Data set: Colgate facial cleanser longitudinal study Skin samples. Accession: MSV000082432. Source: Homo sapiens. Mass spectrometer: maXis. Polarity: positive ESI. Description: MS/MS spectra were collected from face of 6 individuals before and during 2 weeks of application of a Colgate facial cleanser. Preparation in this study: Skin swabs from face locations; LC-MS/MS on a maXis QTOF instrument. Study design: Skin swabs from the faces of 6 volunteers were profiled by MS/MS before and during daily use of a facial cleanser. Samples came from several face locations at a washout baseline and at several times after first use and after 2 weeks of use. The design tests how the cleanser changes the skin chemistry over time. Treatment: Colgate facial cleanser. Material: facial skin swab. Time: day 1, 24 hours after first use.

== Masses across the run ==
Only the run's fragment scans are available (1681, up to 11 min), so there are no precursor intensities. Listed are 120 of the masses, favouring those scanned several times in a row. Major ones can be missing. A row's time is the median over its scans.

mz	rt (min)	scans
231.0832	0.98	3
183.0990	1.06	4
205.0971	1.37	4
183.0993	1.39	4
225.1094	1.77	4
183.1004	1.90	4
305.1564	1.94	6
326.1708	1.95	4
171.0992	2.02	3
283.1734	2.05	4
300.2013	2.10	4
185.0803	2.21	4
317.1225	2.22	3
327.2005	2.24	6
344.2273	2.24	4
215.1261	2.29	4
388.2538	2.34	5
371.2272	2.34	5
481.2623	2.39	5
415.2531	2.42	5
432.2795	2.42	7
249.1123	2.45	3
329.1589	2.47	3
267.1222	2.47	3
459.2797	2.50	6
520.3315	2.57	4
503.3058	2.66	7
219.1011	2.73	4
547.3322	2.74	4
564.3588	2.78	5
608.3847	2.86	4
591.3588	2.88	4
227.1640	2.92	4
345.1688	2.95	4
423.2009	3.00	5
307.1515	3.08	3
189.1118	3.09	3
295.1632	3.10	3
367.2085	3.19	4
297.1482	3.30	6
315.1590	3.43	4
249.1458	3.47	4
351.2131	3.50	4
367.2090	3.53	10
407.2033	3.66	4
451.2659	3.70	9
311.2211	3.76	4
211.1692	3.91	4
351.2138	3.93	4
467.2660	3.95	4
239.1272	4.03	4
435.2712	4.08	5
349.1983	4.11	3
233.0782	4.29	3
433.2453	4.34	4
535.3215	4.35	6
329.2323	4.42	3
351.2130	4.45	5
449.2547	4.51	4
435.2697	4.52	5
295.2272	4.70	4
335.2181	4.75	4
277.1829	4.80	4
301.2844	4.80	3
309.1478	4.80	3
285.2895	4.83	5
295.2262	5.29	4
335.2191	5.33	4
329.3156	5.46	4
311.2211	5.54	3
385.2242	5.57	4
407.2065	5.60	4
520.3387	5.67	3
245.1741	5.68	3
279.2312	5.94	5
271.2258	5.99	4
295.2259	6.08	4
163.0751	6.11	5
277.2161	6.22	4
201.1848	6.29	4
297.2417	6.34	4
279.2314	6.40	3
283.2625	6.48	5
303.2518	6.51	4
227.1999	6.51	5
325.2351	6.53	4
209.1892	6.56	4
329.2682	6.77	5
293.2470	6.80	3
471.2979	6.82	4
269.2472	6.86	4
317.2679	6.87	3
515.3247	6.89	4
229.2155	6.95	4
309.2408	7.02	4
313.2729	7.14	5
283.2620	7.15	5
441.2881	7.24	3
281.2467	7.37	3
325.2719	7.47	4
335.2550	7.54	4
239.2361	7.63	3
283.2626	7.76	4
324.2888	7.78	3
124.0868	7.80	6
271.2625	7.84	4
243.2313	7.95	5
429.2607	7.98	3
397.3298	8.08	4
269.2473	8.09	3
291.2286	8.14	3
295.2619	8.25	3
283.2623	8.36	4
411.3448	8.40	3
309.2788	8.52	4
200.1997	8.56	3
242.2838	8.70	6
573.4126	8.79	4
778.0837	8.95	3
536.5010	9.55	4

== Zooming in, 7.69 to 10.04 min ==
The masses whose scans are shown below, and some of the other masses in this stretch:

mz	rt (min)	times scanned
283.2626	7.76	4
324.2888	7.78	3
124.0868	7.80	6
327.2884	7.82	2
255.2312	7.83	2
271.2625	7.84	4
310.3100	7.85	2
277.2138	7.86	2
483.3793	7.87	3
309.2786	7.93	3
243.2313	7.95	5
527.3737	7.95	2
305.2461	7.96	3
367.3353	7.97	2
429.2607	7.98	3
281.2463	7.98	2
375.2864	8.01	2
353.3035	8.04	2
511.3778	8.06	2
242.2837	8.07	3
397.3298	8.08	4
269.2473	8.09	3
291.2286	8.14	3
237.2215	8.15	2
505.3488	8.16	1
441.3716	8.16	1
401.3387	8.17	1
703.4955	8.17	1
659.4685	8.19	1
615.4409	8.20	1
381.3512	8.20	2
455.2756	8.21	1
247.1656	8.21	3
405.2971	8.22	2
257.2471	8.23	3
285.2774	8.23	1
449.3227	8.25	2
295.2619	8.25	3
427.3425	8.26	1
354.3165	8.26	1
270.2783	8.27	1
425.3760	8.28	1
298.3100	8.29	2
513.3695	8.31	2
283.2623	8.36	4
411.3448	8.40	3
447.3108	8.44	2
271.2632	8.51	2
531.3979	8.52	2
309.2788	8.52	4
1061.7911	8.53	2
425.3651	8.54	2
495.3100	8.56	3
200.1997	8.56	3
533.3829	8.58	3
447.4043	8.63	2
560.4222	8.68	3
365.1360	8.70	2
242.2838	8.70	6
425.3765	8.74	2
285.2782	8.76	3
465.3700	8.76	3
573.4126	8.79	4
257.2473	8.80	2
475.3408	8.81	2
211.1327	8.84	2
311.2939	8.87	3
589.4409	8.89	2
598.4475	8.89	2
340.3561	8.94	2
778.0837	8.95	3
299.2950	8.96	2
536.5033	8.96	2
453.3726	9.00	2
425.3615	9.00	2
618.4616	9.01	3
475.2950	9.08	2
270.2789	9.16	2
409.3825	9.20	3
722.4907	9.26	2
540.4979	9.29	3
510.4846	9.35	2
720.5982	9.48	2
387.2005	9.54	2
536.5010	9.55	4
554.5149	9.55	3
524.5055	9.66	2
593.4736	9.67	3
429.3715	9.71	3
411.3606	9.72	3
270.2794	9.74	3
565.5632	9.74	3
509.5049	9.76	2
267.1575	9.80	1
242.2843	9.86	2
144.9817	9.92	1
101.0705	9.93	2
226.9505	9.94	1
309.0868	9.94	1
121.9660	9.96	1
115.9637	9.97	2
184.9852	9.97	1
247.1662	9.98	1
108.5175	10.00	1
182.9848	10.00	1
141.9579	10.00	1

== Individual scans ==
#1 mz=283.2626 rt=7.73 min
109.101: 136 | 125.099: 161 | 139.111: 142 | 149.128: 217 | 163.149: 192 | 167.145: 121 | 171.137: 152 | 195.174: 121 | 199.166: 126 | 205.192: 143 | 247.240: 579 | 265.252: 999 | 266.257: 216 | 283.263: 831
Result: Composition C18H35O2+; not identified further. Estimated probability 1.00.

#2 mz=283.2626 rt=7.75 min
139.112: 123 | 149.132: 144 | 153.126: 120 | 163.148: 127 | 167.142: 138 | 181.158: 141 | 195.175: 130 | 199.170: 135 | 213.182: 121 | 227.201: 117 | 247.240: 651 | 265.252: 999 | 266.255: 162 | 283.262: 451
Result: Composition C18H35O2+; not identified further. Estimated probability 1.00.

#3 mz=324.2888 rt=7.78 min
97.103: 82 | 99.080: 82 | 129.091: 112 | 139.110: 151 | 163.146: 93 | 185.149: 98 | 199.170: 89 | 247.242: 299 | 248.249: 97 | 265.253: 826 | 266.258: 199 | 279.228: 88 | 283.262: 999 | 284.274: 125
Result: Fragments: 283.262 C18H35O2+, 265.253 C18H33O+, 247.242 C18H31+, 139.110 C9H15O+. Best ion formula, uncertain: C20H38NO2+. Estimated probability 0.64.

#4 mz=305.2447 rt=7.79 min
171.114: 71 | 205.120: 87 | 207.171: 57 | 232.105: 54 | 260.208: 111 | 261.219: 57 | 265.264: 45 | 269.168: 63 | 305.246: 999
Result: Best ion formula, uncertain: C20H33O2+. This scan alone may not settle the call.

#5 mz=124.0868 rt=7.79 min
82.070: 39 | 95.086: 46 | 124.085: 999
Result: Best ion formula, uncertain: C6H10N3+.

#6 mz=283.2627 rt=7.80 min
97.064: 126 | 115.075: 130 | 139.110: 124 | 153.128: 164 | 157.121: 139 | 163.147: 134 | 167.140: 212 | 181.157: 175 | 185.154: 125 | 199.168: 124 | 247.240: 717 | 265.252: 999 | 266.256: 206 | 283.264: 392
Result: Composition C18H35O2+; not identified further. Estimated probability 1.00.

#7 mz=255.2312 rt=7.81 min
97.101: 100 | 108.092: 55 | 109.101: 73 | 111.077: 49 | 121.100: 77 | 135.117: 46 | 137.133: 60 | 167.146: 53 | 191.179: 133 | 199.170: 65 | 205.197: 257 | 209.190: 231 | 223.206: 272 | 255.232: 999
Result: Assigned product ions: 223.206 C15H27O+, 209.190 C14H25O+, 191.179 C14H23+. Composition C16H31O2+; not identified further. Estimated probability 1.00. Likely class: Fatty Acyls. Possibly formed in the source.

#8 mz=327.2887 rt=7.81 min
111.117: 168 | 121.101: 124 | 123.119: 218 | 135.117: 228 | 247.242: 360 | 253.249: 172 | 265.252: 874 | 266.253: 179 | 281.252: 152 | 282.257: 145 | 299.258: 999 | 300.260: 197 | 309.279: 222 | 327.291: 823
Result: Neutral losses: H2O to 309.279, C2H4 to 299.258. Tentatively the lipid FA 18:1 ester of ethylene glycol (C20H38O3, [M+H]+). Estimated probability 0.58.

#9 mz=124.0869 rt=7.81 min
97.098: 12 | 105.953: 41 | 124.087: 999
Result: Best ion formula, uncertain: C6H10N3+.

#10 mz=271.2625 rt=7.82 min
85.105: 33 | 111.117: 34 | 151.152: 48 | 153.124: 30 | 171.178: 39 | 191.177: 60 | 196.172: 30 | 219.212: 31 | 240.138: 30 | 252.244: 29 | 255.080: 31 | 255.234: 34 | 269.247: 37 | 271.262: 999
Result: Ion C17H35O2+, likely [M+H]+ of C17H34O2; structure open.

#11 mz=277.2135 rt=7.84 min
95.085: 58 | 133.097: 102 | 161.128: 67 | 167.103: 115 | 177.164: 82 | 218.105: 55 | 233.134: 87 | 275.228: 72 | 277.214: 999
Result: Composition C16H30NaO2+; not identified further. Estimated probability 0.98. Likely class: Fatty Acyls. This ion alone may not settle the call.

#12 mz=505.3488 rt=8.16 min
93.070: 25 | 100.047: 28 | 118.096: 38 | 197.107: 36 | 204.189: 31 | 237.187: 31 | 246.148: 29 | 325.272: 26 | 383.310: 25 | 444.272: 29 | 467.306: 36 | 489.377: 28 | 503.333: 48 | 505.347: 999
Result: Best ion formula, uncertain: C30H49O6+. This scan alone may not settle the call.

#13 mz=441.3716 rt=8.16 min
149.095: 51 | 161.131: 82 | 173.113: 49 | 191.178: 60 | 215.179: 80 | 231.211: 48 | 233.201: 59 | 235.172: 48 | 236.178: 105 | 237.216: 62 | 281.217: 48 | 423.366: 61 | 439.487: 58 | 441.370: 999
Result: Fragments: 231.211 C17H27+, 215.179 C16H23+, 191.178 C14H23+, 161.131 C12H17+, 149.095 C10H13O+. Composition C30H49O2+; not identified further.

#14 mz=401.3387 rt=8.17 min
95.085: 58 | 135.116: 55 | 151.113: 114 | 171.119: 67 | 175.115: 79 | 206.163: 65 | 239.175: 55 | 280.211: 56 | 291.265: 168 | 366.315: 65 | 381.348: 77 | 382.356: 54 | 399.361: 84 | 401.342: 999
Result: Best ion formula, uncertain: C27H45O2+. This scan alone may not settle the call.

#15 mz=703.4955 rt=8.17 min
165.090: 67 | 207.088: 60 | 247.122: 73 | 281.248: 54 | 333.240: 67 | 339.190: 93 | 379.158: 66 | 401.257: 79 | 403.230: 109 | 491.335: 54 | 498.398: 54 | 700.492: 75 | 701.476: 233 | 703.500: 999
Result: Best ion formula, uncertain: C36H72NaO11+. This ion alone may not settle the call.

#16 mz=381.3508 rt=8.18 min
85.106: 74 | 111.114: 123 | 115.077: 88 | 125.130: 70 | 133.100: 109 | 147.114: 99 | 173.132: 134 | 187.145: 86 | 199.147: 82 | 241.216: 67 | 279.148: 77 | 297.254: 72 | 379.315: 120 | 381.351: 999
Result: Best ion formula, uncertain: C28H45+. This scan alone may not settle the call.

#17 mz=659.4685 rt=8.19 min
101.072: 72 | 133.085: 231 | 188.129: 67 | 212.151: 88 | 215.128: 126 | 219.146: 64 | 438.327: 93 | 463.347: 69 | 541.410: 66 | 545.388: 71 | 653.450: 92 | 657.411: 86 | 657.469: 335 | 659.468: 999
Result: Best ion formula, uncertain: C34H68NaO10+. This ion alone may not settle the call.

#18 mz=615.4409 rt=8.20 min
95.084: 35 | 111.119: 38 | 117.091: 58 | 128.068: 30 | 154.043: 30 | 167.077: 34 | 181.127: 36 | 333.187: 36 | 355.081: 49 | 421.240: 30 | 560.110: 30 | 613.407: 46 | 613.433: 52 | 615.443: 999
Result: Best ion formula, uncertain: C34H63O9+. This scan alone may not settle the call.

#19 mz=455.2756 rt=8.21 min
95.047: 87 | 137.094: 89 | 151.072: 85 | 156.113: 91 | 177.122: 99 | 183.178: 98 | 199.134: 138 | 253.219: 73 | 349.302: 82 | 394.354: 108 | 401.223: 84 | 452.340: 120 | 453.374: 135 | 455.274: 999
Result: Best ion formula, uncertain: C26H40NaO5+. This ion alone may not settle the call.

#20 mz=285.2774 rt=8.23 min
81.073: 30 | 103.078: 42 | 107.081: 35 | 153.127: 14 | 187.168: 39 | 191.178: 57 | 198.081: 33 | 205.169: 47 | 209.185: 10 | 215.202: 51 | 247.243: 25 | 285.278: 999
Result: Peaks explained: 215.202 C13H27O2+, 187.168 C11H23O2+, 153.127 C10H17O+. Ion C18H37O2+, likely [M+H]+ of C18H36O2; structure open.

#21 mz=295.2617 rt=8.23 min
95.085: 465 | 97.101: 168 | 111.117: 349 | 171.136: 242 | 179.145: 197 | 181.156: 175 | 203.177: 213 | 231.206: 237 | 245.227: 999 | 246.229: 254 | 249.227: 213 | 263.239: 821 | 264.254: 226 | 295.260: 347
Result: Assigned ions: 245.227 C18H29+, 111.117 C8H15+, 95.085 C7H11+. Ion C19H35O2+, likely [M+H]+ of C19H34O2; structure open.

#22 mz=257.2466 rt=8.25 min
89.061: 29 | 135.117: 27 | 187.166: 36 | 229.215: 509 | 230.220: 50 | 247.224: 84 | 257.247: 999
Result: Neutral losses: C2H4 to 229.215. Assigned product ions: 229.215 C14H29O2+, 135.117 C10H15+. [M+H]+ of C16H32O2; a weak lead is Ethyl myristate, CCCCCCCCCCCCCC(=O)OCC or something close to it. Estimated probability 0.67. Likely class: Fatty Acyls.

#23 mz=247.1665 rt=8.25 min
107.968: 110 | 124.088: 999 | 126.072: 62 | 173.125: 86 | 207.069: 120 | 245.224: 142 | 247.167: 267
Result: Composition C12H19N6+; not identified further. This scan alone may not settle the call.

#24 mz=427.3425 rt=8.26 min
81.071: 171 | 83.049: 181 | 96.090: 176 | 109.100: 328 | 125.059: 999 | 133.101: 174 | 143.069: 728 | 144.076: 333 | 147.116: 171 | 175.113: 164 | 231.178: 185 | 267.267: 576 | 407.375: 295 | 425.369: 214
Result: Best ion formula, uncertain: C25H47O5+. This scan alone may not settle the call.

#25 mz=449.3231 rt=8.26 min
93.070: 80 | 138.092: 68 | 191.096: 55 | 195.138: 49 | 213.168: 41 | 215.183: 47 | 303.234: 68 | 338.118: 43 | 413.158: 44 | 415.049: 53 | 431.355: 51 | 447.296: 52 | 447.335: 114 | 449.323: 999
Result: Best ion formula, uncertain: C25H46NaO5+. This ion alone may not settle the call.

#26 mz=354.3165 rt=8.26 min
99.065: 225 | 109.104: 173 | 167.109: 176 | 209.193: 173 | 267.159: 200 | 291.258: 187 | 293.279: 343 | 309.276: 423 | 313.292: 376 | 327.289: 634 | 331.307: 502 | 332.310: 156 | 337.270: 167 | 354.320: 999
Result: By mass alone: 99.065 C3H7N4+.

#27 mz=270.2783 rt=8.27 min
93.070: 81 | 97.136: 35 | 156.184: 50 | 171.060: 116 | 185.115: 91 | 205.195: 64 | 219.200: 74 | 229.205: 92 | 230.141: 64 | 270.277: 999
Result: Composition C17H36NO+; not identified further. This scan alone may not settle the call.

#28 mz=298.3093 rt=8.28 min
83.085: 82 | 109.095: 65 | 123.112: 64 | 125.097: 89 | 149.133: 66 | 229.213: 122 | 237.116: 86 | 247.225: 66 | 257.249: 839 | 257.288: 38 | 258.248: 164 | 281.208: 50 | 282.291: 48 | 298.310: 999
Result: Best ion formula, uncertain: C19H40NO+. Some main peaks are unassigned, so the spectrum may be mixed.

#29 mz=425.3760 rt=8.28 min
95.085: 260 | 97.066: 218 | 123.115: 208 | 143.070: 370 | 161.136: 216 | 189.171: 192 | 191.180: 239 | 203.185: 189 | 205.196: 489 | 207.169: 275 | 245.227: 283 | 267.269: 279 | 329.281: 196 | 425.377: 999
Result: Fragments: 245.227 C18H29+, 205.196 C15H25+. Composition C30H49O+; not identified further.

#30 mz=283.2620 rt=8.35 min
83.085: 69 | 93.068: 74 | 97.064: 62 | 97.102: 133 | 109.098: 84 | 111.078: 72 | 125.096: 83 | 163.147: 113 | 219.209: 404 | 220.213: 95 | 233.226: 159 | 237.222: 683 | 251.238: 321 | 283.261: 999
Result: Composition C18H35O2+; not identified further. Estimated probability 0.95. Likely class: Fatty Acyls. This scan alone may not settle the call.

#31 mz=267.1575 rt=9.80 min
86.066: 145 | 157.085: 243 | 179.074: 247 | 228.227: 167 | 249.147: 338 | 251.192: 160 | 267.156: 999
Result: Neutral losses: H2O to 249.147. Fragment formulas: 249.147 C15H21O3+, 157.085 C8H13O3+. Best ion formula, uncertain: C15H23O4+.

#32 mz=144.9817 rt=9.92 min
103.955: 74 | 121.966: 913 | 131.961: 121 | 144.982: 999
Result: Likely inorganic or metal-containing ion. Estimated probability 0.80.

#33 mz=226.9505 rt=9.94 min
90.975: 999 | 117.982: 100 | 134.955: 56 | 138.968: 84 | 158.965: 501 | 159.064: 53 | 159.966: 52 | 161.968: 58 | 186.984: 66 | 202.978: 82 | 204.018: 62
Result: Likely salt cluster ion. This scan alone may not settle the call. Estimated probability 0.95.

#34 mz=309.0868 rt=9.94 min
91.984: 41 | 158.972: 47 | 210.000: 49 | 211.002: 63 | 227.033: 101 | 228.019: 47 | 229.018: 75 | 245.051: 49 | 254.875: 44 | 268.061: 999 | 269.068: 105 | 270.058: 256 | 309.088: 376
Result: Likely metal adduct ion. Estimated probability 0.51.

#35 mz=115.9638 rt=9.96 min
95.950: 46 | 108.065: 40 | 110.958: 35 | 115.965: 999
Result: Likely inorganic or metal-containing ion. This scan alone may not settle the call. Estimated probability 0.76.

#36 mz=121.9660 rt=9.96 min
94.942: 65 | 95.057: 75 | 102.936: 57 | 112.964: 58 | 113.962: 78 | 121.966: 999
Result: Likely inorganic or metal-containing ion. This scan alone may not settle the call. Estimated probability 0.67.

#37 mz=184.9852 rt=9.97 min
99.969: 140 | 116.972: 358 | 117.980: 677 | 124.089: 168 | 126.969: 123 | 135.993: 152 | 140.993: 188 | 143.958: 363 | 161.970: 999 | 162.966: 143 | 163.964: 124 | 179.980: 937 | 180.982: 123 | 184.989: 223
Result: Likely inorganic or metal-containing ion. Estimated probability 0.80.

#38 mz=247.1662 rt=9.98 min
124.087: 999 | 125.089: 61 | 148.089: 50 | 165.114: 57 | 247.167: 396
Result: Composition C12H19N6+; not identified further. This scan alone may not settle the call. Estimated probability 0.97.

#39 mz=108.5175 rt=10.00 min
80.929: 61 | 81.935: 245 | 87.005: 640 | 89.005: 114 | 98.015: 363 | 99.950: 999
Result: Likely inorganic or metal-containing ion. This scan alone may not settle the call. Estimated probability 0.75.

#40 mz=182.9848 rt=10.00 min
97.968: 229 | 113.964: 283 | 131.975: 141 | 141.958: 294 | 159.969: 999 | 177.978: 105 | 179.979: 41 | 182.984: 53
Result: Likely inorganic or metal-containing ion. Estimated probability 0.80.

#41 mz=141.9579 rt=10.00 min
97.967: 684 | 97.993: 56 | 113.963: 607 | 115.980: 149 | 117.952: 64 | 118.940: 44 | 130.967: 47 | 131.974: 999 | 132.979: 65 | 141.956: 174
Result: Likely inorganic or metal-containing ion. Estimated probability 0.80.

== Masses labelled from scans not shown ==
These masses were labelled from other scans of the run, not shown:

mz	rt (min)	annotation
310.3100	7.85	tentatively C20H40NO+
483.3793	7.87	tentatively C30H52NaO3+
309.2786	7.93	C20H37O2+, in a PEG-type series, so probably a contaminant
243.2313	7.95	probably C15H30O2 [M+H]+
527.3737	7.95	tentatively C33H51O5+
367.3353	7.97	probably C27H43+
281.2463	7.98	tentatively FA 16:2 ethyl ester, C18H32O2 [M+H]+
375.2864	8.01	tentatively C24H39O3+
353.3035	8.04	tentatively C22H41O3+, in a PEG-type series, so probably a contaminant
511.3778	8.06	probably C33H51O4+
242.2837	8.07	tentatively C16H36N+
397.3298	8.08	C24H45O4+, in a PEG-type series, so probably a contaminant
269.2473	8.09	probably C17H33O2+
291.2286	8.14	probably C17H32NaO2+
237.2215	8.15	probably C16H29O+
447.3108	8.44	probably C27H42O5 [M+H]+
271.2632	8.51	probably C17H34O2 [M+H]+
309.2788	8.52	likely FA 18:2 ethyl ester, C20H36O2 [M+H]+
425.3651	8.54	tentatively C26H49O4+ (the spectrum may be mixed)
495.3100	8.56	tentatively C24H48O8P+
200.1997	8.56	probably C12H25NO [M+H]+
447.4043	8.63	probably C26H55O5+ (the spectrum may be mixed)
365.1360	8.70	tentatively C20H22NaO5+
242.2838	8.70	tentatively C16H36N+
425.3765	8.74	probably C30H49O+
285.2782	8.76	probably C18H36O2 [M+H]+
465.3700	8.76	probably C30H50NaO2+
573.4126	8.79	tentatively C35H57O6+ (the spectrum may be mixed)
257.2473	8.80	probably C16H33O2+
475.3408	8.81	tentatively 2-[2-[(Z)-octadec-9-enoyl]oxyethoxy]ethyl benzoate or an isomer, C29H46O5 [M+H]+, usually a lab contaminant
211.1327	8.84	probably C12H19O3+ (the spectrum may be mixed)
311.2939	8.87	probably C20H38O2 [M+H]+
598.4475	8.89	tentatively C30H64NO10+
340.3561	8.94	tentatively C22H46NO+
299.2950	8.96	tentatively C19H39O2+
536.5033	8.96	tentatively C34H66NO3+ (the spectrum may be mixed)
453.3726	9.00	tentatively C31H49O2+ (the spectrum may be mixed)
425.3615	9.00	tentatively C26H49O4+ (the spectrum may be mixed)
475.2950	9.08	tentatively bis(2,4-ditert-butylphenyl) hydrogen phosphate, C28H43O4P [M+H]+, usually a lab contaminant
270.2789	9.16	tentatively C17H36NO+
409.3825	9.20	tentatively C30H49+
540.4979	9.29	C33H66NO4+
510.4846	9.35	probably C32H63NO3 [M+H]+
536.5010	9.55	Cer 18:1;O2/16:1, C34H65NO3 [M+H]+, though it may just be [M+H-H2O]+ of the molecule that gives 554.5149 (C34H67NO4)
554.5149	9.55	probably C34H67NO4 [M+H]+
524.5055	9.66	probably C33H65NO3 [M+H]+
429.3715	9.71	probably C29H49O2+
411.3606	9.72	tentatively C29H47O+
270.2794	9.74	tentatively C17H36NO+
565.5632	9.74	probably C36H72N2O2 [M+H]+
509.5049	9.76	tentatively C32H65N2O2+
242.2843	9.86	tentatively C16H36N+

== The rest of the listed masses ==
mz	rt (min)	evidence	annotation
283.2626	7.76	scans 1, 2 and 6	C18H35O2+
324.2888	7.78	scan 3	tentatively C20H38NO2+
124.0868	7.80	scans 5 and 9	tentatively C6H10N3+
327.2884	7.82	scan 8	tentatively FA 18:1 ester of ethylene glycol, C20H38O3 [M+H]+, usually a lab contaminant
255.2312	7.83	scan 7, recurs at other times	C16H31O2+ (perhaps background, or a peak's tail)
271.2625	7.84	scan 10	probably C17H34O2 [M+H]+
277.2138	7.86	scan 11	probably C16H30NaO2+
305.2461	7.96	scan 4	tentatively C20H33O2+
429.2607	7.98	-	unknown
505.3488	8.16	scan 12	tentatively C30H49O6+
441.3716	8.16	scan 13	probably C30H49O2+
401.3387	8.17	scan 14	tentatively C27H45O2+
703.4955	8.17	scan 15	tentatively C36H72NaO11+
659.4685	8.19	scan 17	tentatively C34H68NaO10+
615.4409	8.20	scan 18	tentatively C34H63O9+
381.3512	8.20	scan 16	tentatively C28H45+
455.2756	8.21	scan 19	tentatively C26H40NaO5+
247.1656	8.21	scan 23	probably C12H19N6+
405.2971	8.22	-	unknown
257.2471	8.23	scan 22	tentatively Ethyl myristate or an isomer, C16H32O2 [M+H]+
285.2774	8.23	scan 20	probably C18H36O2 [M+H]+
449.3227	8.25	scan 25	tentatively C25H46NaO5+
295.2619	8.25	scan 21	probably C19H34O2 [M+H]+
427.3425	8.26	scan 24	tentatively C25H47O5+
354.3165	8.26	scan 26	unknown
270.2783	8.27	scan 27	probably C17H36NO+
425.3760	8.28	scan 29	probably C30H49O+
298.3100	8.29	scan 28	tentatively C19H40NO+ (the spectrum may be mixed)
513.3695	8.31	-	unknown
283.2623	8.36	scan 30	probably C18H35O2+
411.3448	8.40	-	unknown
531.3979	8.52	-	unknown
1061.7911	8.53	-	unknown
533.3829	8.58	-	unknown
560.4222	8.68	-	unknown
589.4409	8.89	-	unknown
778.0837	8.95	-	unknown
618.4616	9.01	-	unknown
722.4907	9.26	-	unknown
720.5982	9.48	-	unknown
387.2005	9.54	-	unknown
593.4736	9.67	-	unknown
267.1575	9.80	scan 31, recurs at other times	tentatively C15H23O4+ (perhaps background, or a peak's tail)
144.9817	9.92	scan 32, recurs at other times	probably an inorganic or metal-containing ion (perhaps background, or a peak's tail)
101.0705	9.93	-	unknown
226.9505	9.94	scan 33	probably a salt cluster ion
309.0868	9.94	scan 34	probably a metal adduct ion
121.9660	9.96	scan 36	probably an inorganic or metal-containing ion
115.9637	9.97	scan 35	probably an inorganic or metal-containing ion
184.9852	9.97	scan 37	probably an inorganic or metal-containing ion
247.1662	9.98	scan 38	probably C12H19N6+
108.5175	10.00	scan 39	probably an inorganic or metal-containing ion
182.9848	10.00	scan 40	probably an inorganic or metal-containing ion
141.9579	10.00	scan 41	probably an inorganic or metal-containing ion